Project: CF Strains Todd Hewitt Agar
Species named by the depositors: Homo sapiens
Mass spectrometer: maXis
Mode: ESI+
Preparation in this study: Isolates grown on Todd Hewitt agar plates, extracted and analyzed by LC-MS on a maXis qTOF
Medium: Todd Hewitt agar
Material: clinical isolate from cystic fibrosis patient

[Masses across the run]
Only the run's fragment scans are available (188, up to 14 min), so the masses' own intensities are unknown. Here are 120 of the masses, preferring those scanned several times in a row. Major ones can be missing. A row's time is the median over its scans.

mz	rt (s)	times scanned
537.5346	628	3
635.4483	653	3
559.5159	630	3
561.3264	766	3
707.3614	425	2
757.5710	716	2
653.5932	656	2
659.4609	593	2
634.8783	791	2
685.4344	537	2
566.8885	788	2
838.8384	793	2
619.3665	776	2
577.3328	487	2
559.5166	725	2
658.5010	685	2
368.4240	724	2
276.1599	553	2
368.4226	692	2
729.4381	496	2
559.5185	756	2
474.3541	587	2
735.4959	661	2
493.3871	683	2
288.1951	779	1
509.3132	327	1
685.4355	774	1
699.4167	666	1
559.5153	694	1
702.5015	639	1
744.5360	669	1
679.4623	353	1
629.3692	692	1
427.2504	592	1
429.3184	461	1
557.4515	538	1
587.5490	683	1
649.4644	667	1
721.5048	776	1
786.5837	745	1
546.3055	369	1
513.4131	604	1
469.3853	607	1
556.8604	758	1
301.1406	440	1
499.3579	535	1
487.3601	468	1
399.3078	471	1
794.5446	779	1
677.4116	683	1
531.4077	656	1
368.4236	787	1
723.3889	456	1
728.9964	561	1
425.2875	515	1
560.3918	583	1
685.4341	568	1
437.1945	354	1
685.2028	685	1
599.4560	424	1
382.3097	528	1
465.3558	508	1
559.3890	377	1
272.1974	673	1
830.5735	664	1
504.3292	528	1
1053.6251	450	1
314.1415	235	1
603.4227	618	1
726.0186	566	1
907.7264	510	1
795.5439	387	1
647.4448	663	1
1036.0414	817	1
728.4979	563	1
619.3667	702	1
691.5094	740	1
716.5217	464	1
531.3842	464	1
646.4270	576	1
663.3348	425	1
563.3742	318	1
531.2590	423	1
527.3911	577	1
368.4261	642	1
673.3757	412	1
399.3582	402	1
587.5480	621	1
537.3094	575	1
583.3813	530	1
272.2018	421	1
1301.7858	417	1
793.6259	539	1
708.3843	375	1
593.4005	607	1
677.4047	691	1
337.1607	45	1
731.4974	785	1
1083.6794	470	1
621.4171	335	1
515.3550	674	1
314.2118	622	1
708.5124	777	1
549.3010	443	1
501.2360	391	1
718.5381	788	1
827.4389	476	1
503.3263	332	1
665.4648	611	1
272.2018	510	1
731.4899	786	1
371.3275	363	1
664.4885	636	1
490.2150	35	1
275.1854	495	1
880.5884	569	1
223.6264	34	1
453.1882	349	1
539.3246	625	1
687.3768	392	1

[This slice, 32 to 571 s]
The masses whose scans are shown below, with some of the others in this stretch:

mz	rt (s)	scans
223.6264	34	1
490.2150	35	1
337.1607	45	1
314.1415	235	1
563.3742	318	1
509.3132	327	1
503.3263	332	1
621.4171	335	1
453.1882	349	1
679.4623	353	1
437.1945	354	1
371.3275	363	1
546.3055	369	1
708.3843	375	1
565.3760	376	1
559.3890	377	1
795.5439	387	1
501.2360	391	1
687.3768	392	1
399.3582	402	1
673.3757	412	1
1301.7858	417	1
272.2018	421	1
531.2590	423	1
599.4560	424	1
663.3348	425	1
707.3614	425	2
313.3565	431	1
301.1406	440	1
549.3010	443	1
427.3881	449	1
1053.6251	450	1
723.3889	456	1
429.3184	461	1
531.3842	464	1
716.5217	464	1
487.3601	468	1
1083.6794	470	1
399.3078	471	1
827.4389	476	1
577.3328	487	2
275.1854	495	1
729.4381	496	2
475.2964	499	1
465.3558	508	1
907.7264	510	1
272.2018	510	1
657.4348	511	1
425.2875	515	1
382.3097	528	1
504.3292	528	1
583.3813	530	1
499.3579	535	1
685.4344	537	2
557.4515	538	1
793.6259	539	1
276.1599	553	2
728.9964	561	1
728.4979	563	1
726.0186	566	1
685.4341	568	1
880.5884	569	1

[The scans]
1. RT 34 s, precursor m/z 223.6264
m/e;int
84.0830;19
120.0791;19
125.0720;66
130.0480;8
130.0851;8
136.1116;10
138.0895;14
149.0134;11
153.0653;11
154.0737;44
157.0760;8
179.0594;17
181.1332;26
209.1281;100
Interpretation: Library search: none. Formula: undetermined.

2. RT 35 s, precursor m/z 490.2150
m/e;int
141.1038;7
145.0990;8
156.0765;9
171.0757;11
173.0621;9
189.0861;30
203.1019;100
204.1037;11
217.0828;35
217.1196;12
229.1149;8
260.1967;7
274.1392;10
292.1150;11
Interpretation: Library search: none. Formula: undetermined.

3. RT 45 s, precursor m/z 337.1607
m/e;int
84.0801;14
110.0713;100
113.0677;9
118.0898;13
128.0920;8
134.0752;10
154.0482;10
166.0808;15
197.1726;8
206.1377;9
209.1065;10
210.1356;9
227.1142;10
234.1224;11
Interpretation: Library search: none. Formula: undetermined. Low-mass fragments fit 84.0801 C5H10N+.

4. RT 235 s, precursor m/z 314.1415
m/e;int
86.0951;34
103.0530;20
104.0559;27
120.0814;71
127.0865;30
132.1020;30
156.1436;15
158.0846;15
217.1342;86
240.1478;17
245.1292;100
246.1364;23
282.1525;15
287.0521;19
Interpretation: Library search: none. Formula: undetermined. Low-mass fragments fit 120.0814 C8H10N+, 86.0951 C5H12N+. Commonly read as 120.0814 (phenylalanine immonium), 86.0951 (leucine or isoleucine immonium), though other structures fit.

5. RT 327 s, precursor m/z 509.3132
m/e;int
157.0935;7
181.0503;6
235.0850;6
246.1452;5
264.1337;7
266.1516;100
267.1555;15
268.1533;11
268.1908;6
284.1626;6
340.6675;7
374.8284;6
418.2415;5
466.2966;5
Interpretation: Best ion formula, uncertain: C32H42N2NaO2+. This scan alone may not settle the call.
Peaks:
264.1337 = C16H19NNaO+
246.1452 = C13H21NNaO2+
157.0935 = C5H14N2NaO2+

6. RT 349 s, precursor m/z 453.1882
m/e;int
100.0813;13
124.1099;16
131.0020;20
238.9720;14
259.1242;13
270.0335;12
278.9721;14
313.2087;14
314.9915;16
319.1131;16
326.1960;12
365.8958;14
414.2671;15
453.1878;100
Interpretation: Best ion formula, uncertain: C24H30NaO7+. Another ion of the same compound would help confirm this. Much of the strong signal is not assigned to this ion.

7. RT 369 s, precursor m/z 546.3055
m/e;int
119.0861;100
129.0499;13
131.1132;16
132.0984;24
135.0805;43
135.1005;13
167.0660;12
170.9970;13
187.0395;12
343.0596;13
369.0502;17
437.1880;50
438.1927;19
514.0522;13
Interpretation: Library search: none. Formula: undetermined. Low-mass fragments fit 135.1005 C6H15O3+, 119.0861 C9H11+.

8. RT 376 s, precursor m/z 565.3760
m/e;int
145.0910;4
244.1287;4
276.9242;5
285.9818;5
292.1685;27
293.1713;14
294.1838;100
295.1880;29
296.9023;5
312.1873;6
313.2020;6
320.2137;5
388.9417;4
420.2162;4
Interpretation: Best ion formula, uncertain: C36H50N2NaO2+. Another ion of the same compound would help confirm this.
Peaks:
244.1287 = C13H19NNaO2+

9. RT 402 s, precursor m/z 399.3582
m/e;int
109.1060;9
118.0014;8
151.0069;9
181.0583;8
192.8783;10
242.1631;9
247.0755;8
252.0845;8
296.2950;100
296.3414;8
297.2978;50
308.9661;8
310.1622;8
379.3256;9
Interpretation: Likely formula C23H46N2O3 ([M+H]+, ion C23H47N2O3+).
Peaks:
296.2950 = C19H38NO+
Chance of each structure for C23H46N2O3 [M+H]+:
pendecamaine, CCCCCCCCCCCCCCCC(=O)NCCC[N+](C)(C)CC(=O)[O-] (0.50)
none of these (0.50)

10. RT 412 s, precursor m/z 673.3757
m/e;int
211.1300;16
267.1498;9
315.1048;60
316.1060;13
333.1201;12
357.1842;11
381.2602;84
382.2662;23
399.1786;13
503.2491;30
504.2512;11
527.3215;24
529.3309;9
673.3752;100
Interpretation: Likely formula C32H58O13 ([M+Na]+, ion C32H58NaO13+).
Peaks:
673.3752 = C32H58NaO13+ (precursor)
503.2491 = C24H39O11+
211.1300 = C10H20NaO3+
Chance of each structure for C32H58O13 [M+Na]+:
Rha-Rha-C10-C10, CCCCCCCC(CC(=O)O)OC(=O)CC(CCCCCCC)OC1OC(C)C(O)C(O)C1OC1OC(C)C(O)C(O)C1O (0.38)
CCCCCCCC(CC(=O)O)OC(=O)CC(CCCCCCC)OC1OC(C)C(O)C(OC2OC(C)C(O)C(O)C2O)C1O (0.11)
CCCCCC(C)C(CC(=O)O)OC(=O)CC(OC1OC(C)C(O)C(O)C1OC1OC(C)C(O)C(O)C1O)C(C)CCCCC (0.08)
none of these (0.43)

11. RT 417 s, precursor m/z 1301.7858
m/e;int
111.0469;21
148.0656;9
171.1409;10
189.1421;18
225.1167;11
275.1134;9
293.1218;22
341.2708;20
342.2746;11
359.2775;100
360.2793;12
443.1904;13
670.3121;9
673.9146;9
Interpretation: Likely formula C64H116O26 ([M+H]+, ion C64H117O26+). This scan alone may not settle the call.
Peaks:
443.1904 = C21H31O10+
359.2775 = C20H39O5+
293.1218 = C12H21O8+
275.1134 = C12H19O7+

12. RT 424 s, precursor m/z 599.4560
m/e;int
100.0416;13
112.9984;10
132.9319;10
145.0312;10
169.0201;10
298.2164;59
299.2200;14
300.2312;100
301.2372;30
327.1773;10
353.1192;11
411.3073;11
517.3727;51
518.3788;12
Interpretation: Best ion formula, uncertain: C40H59N2O2+. This scan alone may not settle the call.
Peaks:
300.2312 = C20H30NO+
298.2164 = C20H28NO+

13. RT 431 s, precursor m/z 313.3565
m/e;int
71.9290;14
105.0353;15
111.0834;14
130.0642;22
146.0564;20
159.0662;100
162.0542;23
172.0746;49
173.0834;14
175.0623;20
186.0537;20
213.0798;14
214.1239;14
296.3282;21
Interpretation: Best ion formula, uncertain: C20H45N2+. This scan alone may not settle the call. Much of the strong signal is not assigned to this ion.

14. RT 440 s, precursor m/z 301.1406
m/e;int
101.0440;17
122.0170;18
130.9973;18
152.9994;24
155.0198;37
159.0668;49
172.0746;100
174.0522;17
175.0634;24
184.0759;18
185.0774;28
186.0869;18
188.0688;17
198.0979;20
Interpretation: The ion is C16H22NaO4+. Another ion of the same compound would help confirm this.

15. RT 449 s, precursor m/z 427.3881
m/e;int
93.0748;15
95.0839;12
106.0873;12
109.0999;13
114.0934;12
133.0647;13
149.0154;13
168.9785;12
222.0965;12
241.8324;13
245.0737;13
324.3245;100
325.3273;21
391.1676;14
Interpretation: Tentatively carboxymethyl-dimethyl-[3-(octadecanoylamino)propyl]azanium, CCCCCCCCCCCCCCCCCC(=O)NCCC[N+](C)(C)CC(=O)[O-] or a related isomer (C25H50N2O3, [M+H]+).

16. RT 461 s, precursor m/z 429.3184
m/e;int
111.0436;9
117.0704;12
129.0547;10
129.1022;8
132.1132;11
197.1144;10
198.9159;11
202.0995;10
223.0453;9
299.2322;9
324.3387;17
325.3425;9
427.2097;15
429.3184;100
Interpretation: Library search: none. Formula: undetermined. Low-mass fragments fit 132.1132 C5H14N3O+, 117.0704 C9H9+.

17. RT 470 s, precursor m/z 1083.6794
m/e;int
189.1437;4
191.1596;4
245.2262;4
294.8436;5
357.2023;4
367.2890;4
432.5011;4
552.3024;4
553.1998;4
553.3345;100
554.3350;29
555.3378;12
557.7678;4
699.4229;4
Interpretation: The ion is C56H100NaO18+. Another ion of the same compound would help confirm this. Much of the strong signal is not assigned to this ion.

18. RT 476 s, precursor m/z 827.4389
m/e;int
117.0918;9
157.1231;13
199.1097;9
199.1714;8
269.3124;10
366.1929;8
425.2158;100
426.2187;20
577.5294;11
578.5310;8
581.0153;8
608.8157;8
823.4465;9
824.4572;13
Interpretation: Best ion formula, uncertain: C40H68NaO16+.
Peaks:
157.1231 = C9H17O2+
117.0918 = C6H13O2+

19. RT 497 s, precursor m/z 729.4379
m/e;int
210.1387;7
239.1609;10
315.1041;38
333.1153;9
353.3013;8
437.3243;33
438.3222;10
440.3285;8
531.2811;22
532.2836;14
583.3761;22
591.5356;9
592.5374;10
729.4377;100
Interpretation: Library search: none. Formula: undetermined. Neutral losses: C6H10O4 to 583.3761.

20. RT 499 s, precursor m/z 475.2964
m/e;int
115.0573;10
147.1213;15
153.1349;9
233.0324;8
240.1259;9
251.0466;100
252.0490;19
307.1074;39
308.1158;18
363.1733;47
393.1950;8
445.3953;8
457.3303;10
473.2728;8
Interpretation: Best ion formula, uncertain: C28H44O4P+. Likely class: Organic phosphoric acids and derivatives.
Peaks:
363.1733 = C20H28O4P+
307.1074 = C16H20O4P+
Chance of each structure for C28H43O4P [M+H]+:
CC(C)(C)CC(C)(C)c1ccc(OP(=O)(O)Oc2ccc(C(C)(C)CC(C)(C)C)cc2)cc1 (0.19)
bis(4-tert-butylphenyl) 2-ethylhexyl phosphate, CCCCC(CC)COP(=O)(Oc1ccc(C(C)(C)C)cc1)Oc1ccc(C(C)(C)C)cc1 (0.17)
2-hexyldecyl diphenyl phosphate, CCCCCCCCC(CCCCCC)COP(=O)(Oc1ccccc1)Oc1ccccc1 (0.03)
none of these (0.61)

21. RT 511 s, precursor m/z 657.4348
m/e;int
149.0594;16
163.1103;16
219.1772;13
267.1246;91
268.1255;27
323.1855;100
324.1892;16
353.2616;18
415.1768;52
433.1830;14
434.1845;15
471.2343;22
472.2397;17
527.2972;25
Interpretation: [M+H]+ of C39H60O8; best candidate, uncertain: CC(C)(C)c1cc(CCC(=O)OCC(CO)(CO)COC(=O)CCc2cc(C(C)(C)C)c(O)c(C(C)(C)C)c2)cc(C(C)(C)C)c1O.
Peaks:
527.2972 = C31H43O7+
471.2343 = C27H35O7+
433.1830 = C23H29O8+
415.1768 = C23H27O7+
323.1855 = C18H27O5+
163.1103 = C11H15O+
149.0594 = C9H9O2+
Chance of each structure for C39H60O8 [M+H]+:
CC(C)(C)c1cc(CCC(=O)OCC(CO)(CO)COC(=O)CCc2cc(C(C)(C)C)c(O)c(C(C)(C)C)c2)cc(C(C)(C)C)c1O (0.61)
CC(C)(C)c1cc(CCC(=O)OCC(C)(COC(=O)CCc2cc(C(C)(C)C)c(O)c(C(C)(C)C)c2)C(O)O)cc(C(C)(C)C)c1O (0.07)
none of these (0.32)

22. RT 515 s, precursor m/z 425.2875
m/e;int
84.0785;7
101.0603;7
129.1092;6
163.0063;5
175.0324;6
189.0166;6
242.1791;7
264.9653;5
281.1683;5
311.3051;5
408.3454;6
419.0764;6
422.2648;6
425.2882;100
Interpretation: Best ion formula, uncertain: C22H42NaO6+. This scan alone may not settle the call.

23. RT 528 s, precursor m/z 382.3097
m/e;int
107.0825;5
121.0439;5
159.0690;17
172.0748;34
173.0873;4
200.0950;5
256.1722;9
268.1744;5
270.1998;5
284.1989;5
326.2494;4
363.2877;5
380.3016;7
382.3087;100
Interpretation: Best ion formula, uncertain: C26H40NO+.

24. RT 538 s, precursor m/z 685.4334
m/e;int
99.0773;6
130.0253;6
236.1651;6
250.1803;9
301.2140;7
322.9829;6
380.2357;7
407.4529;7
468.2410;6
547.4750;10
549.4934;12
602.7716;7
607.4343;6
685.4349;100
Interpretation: Best ion formula, uncertain: C42H63NaO4P+. Another ion of the same compound would help confirm this.

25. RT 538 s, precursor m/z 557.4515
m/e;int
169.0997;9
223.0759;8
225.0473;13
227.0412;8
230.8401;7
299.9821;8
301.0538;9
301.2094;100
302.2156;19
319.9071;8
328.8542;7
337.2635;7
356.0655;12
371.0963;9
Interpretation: Best ion formula, uncertain: C31H61N2O6+. This scan alone may not settle the call.
Peaks:
301.2094 = C15H29N2O4+
169.0997 = C13H13+

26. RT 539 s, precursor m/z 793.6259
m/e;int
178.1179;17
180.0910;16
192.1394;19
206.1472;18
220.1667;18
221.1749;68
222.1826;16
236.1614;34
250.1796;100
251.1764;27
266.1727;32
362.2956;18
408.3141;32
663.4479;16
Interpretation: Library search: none. Formula: undetermined.

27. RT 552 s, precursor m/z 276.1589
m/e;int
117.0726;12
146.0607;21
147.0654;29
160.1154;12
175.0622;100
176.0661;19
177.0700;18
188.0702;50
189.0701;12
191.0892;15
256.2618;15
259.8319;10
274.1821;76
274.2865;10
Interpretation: Likely formula C16H21NO3 ([M+H]+, ion C16H22NO3+). Much of the strong signal is not assigned to this ion.

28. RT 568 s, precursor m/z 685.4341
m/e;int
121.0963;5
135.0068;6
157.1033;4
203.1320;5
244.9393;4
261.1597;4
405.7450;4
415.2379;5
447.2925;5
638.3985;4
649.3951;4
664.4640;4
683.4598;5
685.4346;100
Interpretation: The ion is C42H63NaO4P+. Another ion of the same compound would help confirm this.

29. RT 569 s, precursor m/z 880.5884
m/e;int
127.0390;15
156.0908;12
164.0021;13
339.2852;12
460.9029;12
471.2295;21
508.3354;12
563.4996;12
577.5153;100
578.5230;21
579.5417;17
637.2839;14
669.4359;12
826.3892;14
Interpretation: Best ion formula, uncertain: C45H87NO13P+. Likely class: Glycerophospholipids.
Peaks:
578.5230 = C33H73NO4P+
577.5153 = C37H69O4+
563.4996 = C36H67O4+
508.3354 = C25H51NO7P+
127.0390 = C6H7O3+

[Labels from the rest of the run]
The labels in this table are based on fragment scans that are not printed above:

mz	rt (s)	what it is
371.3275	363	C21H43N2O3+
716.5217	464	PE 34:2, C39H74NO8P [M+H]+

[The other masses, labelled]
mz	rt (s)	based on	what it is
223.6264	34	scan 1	unknown
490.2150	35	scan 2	unknown
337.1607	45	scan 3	unknown
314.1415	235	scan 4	unknown
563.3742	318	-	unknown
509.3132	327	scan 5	tentatively C32H42N2NaO2+
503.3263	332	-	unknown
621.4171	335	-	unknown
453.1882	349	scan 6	tentatively C24H30NaO7+ (the spectrum may be mixed)
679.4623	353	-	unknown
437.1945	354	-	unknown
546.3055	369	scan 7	unknown
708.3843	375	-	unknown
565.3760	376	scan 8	tentatively C36H50N2NaO2+
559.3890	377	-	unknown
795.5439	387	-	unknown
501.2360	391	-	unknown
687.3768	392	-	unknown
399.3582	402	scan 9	probably C23H46N2O3 [M+H]+
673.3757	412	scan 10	probably C32H58O13 [M+Na]+
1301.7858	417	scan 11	probably C64H116O26 [M+H]+
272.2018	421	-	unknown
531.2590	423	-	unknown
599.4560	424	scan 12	tentatively C40H59N2O2+
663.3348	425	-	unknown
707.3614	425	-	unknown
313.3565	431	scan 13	tentatively C20H45N2+ (the spectrum may be mixed)
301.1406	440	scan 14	probably C16H22NaO4+
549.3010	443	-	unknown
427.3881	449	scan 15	tentatively carboxymethyl-dimethyl-[3-(octadecanoylamino)propyl]azanium or an isomer, C25H50N2O3 [M+H]+, usually a lab contaminant
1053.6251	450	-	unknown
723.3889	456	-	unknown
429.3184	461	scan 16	unknown
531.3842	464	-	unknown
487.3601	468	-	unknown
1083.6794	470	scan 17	probably C56H100NaO18+ (the spectrum may be mixed)
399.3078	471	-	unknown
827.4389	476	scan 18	tentatively C40H68NaO16+
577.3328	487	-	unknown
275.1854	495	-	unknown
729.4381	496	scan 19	unknown
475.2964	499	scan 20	tentatively C28H44O4P+
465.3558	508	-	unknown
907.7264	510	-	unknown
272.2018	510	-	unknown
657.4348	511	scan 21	tentatively CC(C)(C)c1cc(CCC(=O)OCC(CO)(CO)COC(=O)CCc2cc(C(C)(C)C)c(O)c(C(C)(C)C)c2)cc(C(C)(C)C)c1O, C39H60O8 [M+H]+, usually a lab contaminant
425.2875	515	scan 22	tentatively C22H42NaO6+
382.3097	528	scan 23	tentatively C26H40NO+
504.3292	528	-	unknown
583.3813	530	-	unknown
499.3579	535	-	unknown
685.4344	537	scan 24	tentatively C42H63NaO4P+
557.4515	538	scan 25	tentatively C31H61N2O6+
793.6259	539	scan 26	unknown
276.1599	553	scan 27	probably C16H21NO3 [M+H]+ (the spectrum may be mixed)
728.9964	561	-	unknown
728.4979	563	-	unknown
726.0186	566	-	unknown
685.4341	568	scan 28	probably C42H63NaO4P+
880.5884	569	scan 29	tentatively C45H87NO13P+